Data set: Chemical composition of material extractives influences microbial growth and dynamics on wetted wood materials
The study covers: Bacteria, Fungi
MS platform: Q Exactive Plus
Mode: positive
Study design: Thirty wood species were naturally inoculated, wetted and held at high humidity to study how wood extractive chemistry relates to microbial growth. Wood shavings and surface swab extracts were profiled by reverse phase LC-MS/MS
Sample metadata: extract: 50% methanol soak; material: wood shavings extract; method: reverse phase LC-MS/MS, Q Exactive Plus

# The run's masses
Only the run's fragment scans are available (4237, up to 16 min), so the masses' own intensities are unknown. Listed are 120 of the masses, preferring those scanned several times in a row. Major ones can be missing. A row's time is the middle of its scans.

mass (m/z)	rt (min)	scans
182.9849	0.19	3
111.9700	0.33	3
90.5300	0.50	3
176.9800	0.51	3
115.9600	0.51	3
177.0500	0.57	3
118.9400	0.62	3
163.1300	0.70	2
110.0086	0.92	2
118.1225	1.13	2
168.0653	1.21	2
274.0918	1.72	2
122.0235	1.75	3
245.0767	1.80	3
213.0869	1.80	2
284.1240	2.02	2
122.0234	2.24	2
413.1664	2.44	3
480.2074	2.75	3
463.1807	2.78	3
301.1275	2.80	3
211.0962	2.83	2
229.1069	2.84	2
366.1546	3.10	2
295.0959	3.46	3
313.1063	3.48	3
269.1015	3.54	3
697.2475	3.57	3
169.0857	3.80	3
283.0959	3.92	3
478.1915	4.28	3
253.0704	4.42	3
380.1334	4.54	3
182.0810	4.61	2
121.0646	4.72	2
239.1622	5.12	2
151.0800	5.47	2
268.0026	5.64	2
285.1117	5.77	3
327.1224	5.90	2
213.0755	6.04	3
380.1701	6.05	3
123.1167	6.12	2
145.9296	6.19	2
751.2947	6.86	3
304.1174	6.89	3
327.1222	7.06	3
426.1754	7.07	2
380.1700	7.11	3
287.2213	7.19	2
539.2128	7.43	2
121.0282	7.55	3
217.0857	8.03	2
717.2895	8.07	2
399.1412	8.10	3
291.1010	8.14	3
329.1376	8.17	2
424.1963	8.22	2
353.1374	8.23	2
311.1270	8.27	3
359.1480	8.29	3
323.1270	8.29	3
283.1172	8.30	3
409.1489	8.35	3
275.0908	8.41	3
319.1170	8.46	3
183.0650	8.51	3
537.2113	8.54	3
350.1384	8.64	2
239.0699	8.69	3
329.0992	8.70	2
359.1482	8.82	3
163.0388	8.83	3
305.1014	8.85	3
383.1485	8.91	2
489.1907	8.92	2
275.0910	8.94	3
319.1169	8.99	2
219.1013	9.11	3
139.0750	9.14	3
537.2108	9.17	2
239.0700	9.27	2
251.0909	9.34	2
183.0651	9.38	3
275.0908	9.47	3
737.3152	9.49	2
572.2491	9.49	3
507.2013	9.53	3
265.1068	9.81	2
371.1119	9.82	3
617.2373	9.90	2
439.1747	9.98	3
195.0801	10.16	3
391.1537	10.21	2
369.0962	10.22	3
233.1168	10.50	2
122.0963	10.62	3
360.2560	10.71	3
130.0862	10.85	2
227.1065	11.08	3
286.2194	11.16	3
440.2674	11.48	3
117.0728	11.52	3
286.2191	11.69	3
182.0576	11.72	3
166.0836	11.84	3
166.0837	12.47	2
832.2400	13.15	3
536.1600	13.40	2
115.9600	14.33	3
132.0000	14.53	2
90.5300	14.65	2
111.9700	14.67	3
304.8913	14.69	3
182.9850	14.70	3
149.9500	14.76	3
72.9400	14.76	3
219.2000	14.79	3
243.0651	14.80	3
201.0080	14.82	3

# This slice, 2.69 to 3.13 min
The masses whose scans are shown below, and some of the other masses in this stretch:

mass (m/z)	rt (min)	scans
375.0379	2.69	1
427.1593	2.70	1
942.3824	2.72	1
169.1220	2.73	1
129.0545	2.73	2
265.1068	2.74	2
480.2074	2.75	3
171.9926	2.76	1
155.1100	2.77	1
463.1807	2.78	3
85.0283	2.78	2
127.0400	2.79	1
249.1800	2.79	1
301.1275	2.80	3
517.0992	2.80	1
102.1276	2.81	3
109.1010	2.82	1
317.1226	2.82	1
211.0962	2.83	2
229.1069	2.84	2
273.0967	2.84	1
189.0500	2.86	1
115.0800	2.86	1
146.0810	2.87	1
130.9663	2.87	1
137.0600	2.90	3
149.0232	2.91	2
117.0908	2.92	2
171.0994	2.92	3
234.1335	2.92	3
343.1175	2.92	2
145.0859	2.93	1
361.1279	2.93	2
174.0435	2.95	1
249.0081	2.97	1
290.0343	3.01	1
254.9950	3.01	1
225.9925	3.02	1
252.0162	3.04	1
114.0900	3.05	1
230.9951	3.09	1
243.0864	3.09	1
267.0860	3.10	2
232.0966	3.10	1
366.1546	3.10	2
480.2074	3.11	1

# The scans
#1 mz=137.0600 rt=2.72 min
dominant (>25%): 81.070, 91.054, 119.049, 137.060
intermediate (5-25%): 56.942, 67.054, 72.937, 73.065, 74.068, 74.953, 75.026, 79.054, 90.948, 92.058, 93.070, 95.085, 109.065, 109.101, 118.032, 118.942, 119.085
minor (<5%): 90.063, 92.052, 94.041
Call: Ion C8H9O2+, likely [M+H]+ of C8H8O2; structure open.

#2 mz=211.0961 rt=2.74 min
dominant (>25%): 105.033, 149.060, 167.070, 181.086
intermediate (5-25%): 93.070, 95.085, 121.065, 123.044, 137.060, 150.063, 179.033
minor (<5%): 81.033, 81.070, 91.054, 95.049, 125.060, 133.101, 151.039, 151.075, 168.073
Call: The ion is C11H15O4+. Confidence 1.00.
Assigned peaks: 81.033: C5H5O+ loss of C6H10O3; 93.070: C7H9+ loss of C4H6O4; 95.085: C7H11+ loss of C4H4O4; 105.033: C7H5O+ loss of C4H10O3; 121.065: C8H9O+ loss of C3H6O3; 123.044: C7H7O2+ loss of C4H8O2; 137.060: C8H9O2+ loss of C3H6O2; 149.060: C9H9O2+ loss of C2H6O2; 167.070: C9H11O3+ loss of C2H4O; 181.086: C10H13O3+ loss of CH2O

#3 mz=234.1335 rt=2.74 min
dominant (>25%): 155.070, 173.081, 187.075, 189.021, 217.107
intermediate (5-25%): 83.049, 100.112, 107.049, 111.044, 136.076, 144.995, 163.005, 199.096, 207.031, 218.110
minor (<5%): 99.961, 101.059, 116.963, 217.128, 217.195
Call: The ion is C10H20NO5+. Confidence 1.00.
Assigned peaks: 83.049: C5H7O+ loss of C5H13NO4; 107.049: C7H7O+; 111.044: C6H7O2+; 155.070: C8H11O3+; 173.081: C8H13O4+ loss of C2H7NO; 199.096: C10H15O4+ loss of H2O + NH3; 217.107: C10H17O5+ loss of NH3

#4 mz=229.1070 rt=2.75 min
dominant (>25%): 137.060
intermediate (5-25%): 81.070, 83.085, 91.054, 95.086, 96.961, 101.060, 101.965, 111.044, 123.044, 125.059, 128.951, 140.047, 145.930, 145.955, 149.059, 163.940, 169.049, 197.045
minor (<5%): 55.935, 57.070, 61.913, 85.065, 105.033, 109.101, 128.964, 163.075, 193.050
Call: Ion C11H17O5+, likely [M+H]+ of C11H16O5; structure open. Confidence 0.95.
Assigned peaks: 81.070: C6H9+ loss of C5H8O5; 83.085: C6H11+ loss of C5H6O5; 85.065: C5H9O+ loss of C6H8O4; 91.054: C7H7+ loss of C4H10O5; 95.086: C7H11+ loss of C4H6O5; 101.060: C5H9O2+ loss of C6H8O3; 105.033: C7H5O+; 109.101: C8H13+ loss of C3H4O5; 111.044: C6H7O2+ loss of C5H10O3; 123.044: C7H7O2+ loss of C4H10O3; 125.059: C7H9O2+ loss of C4H8O3; 137.060: C8H9O2+ loss of C3H8O3; 149.059: C9H9O2+; 163.075: C10H11O2+; 169.049: C8H9O4+ loss of C3H8O

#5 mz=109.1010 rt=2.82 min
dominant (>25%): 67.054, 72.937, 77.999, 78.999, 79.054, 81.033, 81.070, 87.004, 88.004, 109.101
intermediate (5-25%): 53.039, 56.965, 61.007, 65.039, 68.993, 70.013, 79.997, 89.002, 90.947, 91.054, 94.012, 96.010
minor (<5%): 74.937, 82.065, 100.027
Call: Tentative composition C8H13+.

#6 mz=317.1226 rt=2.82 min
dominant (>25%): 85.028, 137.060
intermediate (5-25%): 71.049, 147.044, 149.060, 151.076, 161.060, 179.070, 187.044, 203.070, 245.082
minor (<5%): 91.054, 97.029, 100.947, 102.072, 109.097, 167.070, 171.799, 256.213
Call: Ion C14H21O8+, likely [M+H]+ of C14H20O8; structure open. Confidence 0.95.
Assigned peaks: 71.049: C4H7O+; 85.028: C4H5O2+; 91.054: C7H7+; 137.060: C8H9O2+ loss of C6H12O6; 147.044: C9H7O2+; 149.060: C9H9O2+ loss of C5H12O6; 151.076: C9H11O2+ loss of C5H10O6; 161.060: C10H9O2+; 167.070: C9H11O3+ loss of C5H10O5; 179.070: C10H11O3+ loss of C4H10O5; 187.044: C4H11O8+ loss of C10H10; 203.070: C12H11O3+; 245.082: C14H13O4+

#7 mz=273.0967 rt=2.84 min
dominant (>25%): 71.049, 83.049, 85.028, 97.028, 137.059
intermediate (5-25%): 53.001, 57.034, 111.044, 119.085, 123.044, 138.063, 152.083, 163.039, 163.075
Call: Tentative composition C12H17O7+. Confidence 0.76.
Assigned peaks: 53.001: C3HO+; 57.034: C3H5O+; 71.049: C4H7O+; 83.049: C5H7O+ loss of C7H10O6; 85.028: C4H5O2+ loss of C8H12O5; 97.028: C5H5O2+ loss of C7H12O5; 111.044: C6H7O2+ loss of C6H10O5; 119.085: C9H11+ loss of C3H6O7; 123.044: C7H7O2+ loss of C5H10O5; 137.059: C8H9O2+ loss of C4H8O5; 163.039: C9H7O3+; 163.075: C10H11O2+ loss of C2H6O5

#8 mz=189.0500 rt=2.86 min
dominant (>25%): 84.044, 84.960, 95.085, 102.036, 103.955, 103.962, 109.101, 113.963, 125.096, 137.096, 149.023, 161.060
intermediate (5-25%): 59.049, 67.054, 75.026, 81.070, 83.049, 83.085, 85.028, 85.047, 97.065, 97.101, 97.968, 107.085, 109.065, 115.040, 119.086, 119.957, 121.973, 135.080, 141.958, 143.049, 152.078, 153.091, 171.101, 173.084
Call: Fragments with one fitting formula: 85.028 C4H5O2+, 84.044 C4H6NO+, 81.070 C6H9+, 59.049 C3H7O+. Formula: undetermined. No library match.

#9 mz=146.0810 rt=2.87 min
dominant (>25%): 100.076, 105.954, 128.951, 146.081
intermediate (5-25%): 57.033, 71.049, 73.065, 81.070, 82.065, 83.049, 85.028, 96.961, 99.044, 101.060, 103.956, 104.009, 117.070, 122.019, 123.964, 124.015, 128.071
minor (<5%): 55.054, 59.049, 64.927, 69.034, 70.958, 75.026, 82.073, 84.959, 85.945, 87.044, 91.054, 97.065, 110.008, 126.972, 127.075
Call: Ion C6H12NO3+, likely [M+H]+ of C6H11NO3; structure open. Confidence 0.92. Class: Carboxylic acids and derivatives.
Assigned peaks: 57.033: C3H5O+ loss of C3H7NO2; 59.049: C3H7O+ loss of C3H5NO2; 69.034: C4H5O+ loss of C2H7NO2; 71.049: C4H7O+ loss of C2H5NO2; 73.065: C4H9O+ loss of C2H3NO2; 82.065: C5H8N+ loss of CH2O2 + H2O; 83.049: C5H7O+ loss of CH5NO2; 85.028: C4H5O2+ loss of C2H7NO; 99.044: C5H7O2+ loss of CH5NO; 100.076: C5H10NO+ loss of CH2O2; 101.060: C5H9O2+ loss of CH3NO; 128.071: C6H10NO2+ loss of H2O; 146.081: C6H12NO3+ precursor

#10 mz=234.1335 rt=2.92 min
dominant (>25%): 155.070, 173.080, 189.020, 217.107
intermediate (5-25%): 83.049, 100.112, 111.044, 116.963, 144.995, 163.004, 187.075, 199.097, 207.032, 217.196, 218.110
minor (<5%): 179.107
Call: [M+NH4]+ of C10H16O5; best candidate, uncertain: Lactone G (AA-DEG), O=C1CCCCC(=O)OCCOCCO1. Confidence 0.52.
Ranked candidates for C10H16O5 [M+NH4]+: Lactone G (AA-DEG), O=C1CCCCC(=O)OCCOCCO1, p=0.52; something else, p=0.48
Assigned peaks: 83.049: C5H7O+ loss of C5H13NO4; 111.044: C6H7O2+; 155.070: C8H11O3+; 173.080: C8H13O4+ loss of C2H7NO; 199.097: C10H15O4+ loss of H2O + NH3; 217.107: C10H17O5+ loss of NH3

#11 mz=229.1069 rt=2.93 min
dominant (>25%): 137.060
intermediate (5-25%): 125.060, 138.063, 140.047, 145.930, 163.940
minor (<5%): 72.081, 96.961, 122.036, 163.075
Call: Ion C11H17O5+, likely [M+H]+ of C11H16O5; structure open. Confidence 0.97.
Assigned peaks: 125.060: C7H9O2+ loss of C4H8O3; 137.060: C8H9O2+ loss of C3H8O3; 163.075: C10H11O2+

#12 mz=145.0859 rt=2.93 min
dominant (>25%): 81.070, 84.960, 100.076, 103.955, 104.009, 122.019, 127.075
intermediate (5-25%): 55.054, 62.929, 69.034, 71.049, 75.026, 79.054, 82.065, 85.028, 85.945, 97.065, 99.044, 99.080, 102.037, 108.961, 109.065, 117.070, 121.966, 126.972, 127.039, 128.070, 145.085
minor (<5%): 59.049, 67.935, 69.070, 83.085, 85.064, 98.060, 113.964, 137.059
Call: Ion C7H13O3+, likely [M+H]+ of C7H12O3; structure open. Some main peaks are unassigned, so the spectrum may be mixed.

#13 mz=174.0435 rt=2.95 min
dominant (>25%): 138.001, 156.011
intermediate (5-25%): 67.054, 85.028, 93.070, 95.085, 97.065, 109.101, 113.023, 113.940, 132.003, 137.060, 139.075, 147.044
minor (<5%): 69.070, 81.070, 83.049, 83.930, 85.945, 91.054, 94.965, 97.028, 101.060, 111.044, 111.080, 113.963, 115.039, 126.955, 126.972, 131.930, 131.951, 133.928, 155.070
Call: Fragments with one fitting formula: 95.085 C7H11+, 67.054 C5H7+. Formula: undetermined. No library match.

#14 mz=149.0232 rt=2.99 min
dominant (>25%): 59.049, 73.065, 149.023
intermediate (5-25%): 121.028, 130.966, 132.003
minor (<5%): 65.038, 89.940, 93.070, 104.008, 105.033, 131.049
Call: Tentative composition C8H5O3+. May be an in-source fragment.

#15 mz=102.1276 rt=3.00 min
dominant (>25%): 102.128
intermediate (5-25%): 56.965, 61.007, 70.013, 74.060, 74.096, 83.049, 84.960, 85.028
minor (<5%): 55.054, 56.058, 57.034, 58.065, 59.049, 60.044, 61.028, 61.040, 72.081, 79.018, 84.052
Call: The ion is C6H16N+.

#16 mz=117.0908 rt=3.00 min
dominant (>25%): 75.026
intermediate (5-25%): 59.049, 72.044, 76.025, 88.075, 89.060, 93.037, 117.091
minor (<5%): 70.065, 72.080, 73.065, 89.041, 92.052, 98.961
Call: Tentative composition C6H13O2+. A better scan would help confirm this. Some main peaks are unassigned, so the spectrum may be mixed.

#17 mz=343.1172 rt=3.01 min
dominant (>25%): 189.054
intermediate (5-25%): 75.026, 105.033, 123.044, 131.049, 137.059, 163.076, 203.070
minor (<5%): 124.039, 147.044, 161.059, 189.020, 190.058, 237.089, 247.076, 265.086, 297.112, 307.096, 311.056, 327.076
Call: Tentative composition C19H19O6+. Confidence 0.65.
Assigned peaks: 105.033: C7H5O+; 123.044: C7H7O2+; 131.049: C9H7O+; 137.059: C8H9O2+; 147.044: C9H7O2+ loss of C10H12O4; 163.076: C10H11O2+ loss of C9H8O4; 189.054: C11H9O3+ loss of C8H10O3; 203.070: C12H11O3+ loss of C7H8O3; 265.086: C17H13O3+ loss of C2H6O3; 297.112: C18H17O4+ loss of CH2O2

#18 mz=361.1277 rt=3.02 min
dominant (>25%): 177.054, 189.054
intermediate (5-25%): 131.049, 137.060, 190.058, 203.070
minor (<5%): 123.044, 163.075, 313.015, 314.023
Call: Ion C19H21O7+, likely [M+H]+ of C19H20O7; structure open. Confidence 0.79.
Assigned peaks: 131.049: C9H7O+; 137.060: C8H9O2+; 163.075: C10H11O2+ loss of C9H10O5; 177.054: C10H9O3+ loss of C9H12O4; 189.054: C11H9O3+ loss of C8H12O4; 203.070: C12H11O3+ loss of C7H10O4

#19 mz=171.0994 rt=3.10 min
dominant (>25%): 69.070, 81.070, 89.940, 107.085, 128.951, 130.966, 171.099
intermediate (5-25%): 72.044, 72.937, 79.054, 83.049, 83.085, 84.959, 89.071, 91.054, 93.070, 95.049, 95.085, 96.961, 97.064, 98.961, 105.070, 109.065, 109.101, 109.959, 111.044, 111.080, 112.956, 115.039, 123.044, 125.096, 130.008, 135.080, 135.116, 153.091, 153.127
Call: Fragments with one fitting formula: 115.039 C5H7O3+, 109.101 C8H13+, 95.085 C7H11+, 93.070 C7H9+. Formula: undetermined. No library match.

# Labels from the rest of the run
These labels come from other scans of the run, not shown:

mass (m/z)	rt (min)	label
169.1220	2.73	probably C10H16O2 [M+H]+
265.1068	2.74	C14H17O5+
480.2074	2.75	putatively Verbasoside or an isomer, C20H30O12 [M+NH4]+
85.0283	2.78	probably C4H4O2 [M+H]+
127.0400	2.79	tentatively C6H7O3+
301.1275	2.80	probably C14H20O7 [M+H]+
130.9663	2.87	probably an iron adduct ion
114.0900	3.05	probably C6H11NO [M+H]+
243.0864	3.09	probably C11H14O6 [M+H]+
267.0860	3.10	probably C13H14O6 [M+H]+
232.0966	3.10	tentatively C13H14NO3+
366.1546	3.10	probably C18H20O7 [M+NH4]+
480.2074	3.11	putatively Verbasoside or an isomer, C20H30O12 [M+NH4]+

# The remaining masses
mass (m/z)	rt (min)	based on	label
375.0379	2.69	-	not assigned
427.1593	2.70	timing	probably [M+H-2H2O]+ of the molecule that gives 480.2074 (putatively Verbasoside or an isomer)
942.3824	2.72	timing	probably [2M+NH4]+ of the molecule that gives 480.2074 (putatively Verbasoside or an isomer)
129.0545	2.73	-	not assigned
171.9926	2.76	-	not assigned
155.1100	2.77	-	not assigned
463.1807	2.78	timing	probably [M+H]+ of the molecule that gives 480.2074 (putatively Verbasoside or an isomer)
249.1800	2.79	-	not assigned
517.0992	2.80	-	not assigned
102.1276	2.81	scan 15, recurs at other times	probably C6H16N+ (perhaps background, or a peak's tail)
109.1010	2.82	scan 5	tentatively C8H13+
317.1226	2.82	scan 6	probably C14H20O8 [M+H]+
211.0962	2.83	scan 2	C11H15O4+
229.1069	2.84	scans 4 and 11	probably C11H16O5 [M+H]+
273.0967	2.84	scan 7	tentatively C12H17O7+
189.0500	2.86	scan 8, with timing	probably [M+2Na-H]+ of the molecule that gives 145.0859 (C7H12O3)
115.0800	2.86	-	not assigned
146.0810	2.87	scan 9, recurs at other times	probably C6H11NO3 [M+H]+ (perhaps background, or a peak's tail)
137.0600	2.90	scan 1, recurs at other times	probably C8H8O2 [M+H]+ (perhaps background, or a peak's tail)
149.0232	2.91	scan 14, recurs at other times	tentatively C8H5O3+ (perhaps background, or a peak's tail)
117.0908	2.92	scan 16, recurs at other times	tentatively C6H13O2+ (the spectrum may be mixed) (perhaps background, or a peak's tail)
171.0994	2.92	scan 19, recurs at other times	not assigned (perhaps background, or a peak's tail)
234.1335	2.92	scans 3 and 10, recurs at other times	tentatively Lactone G (AA-DEG), C10H16O5 [M+NH4]+, usually a lab contaminant (perhaps background, or a peak's tail)
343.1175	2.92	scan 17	tentatively C19H19O6+
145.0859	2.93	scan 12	probably C7H12O3 [M+H]+ (the spectrum may be mixed)
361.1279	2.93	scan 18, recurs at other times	probably C19H20O7 [M+H]+ (perhaps background, or a peak's tail)
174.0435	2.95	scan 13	not assigned
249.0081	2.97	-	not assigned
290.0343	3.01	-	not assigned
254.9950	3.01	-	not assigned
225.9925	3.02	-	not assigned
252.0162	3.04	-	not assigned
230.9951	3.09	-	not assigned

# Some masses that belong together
- At 2.75 min, 4 masses probably come from one molecule, putatively Verbasoside or an isomer (C20H30O12): 480.2074 [M+NH4]+, 463.1807 [M+H]+, 427.1593 [M+H-2H2O]+ and 942.3824 [2M+NH4]+.
- At 2.93 min, 2 masses probably come from one molecule, C7H12O3: 145.0859 [M+H]+ and 189.0500 [M+2Na-H]+.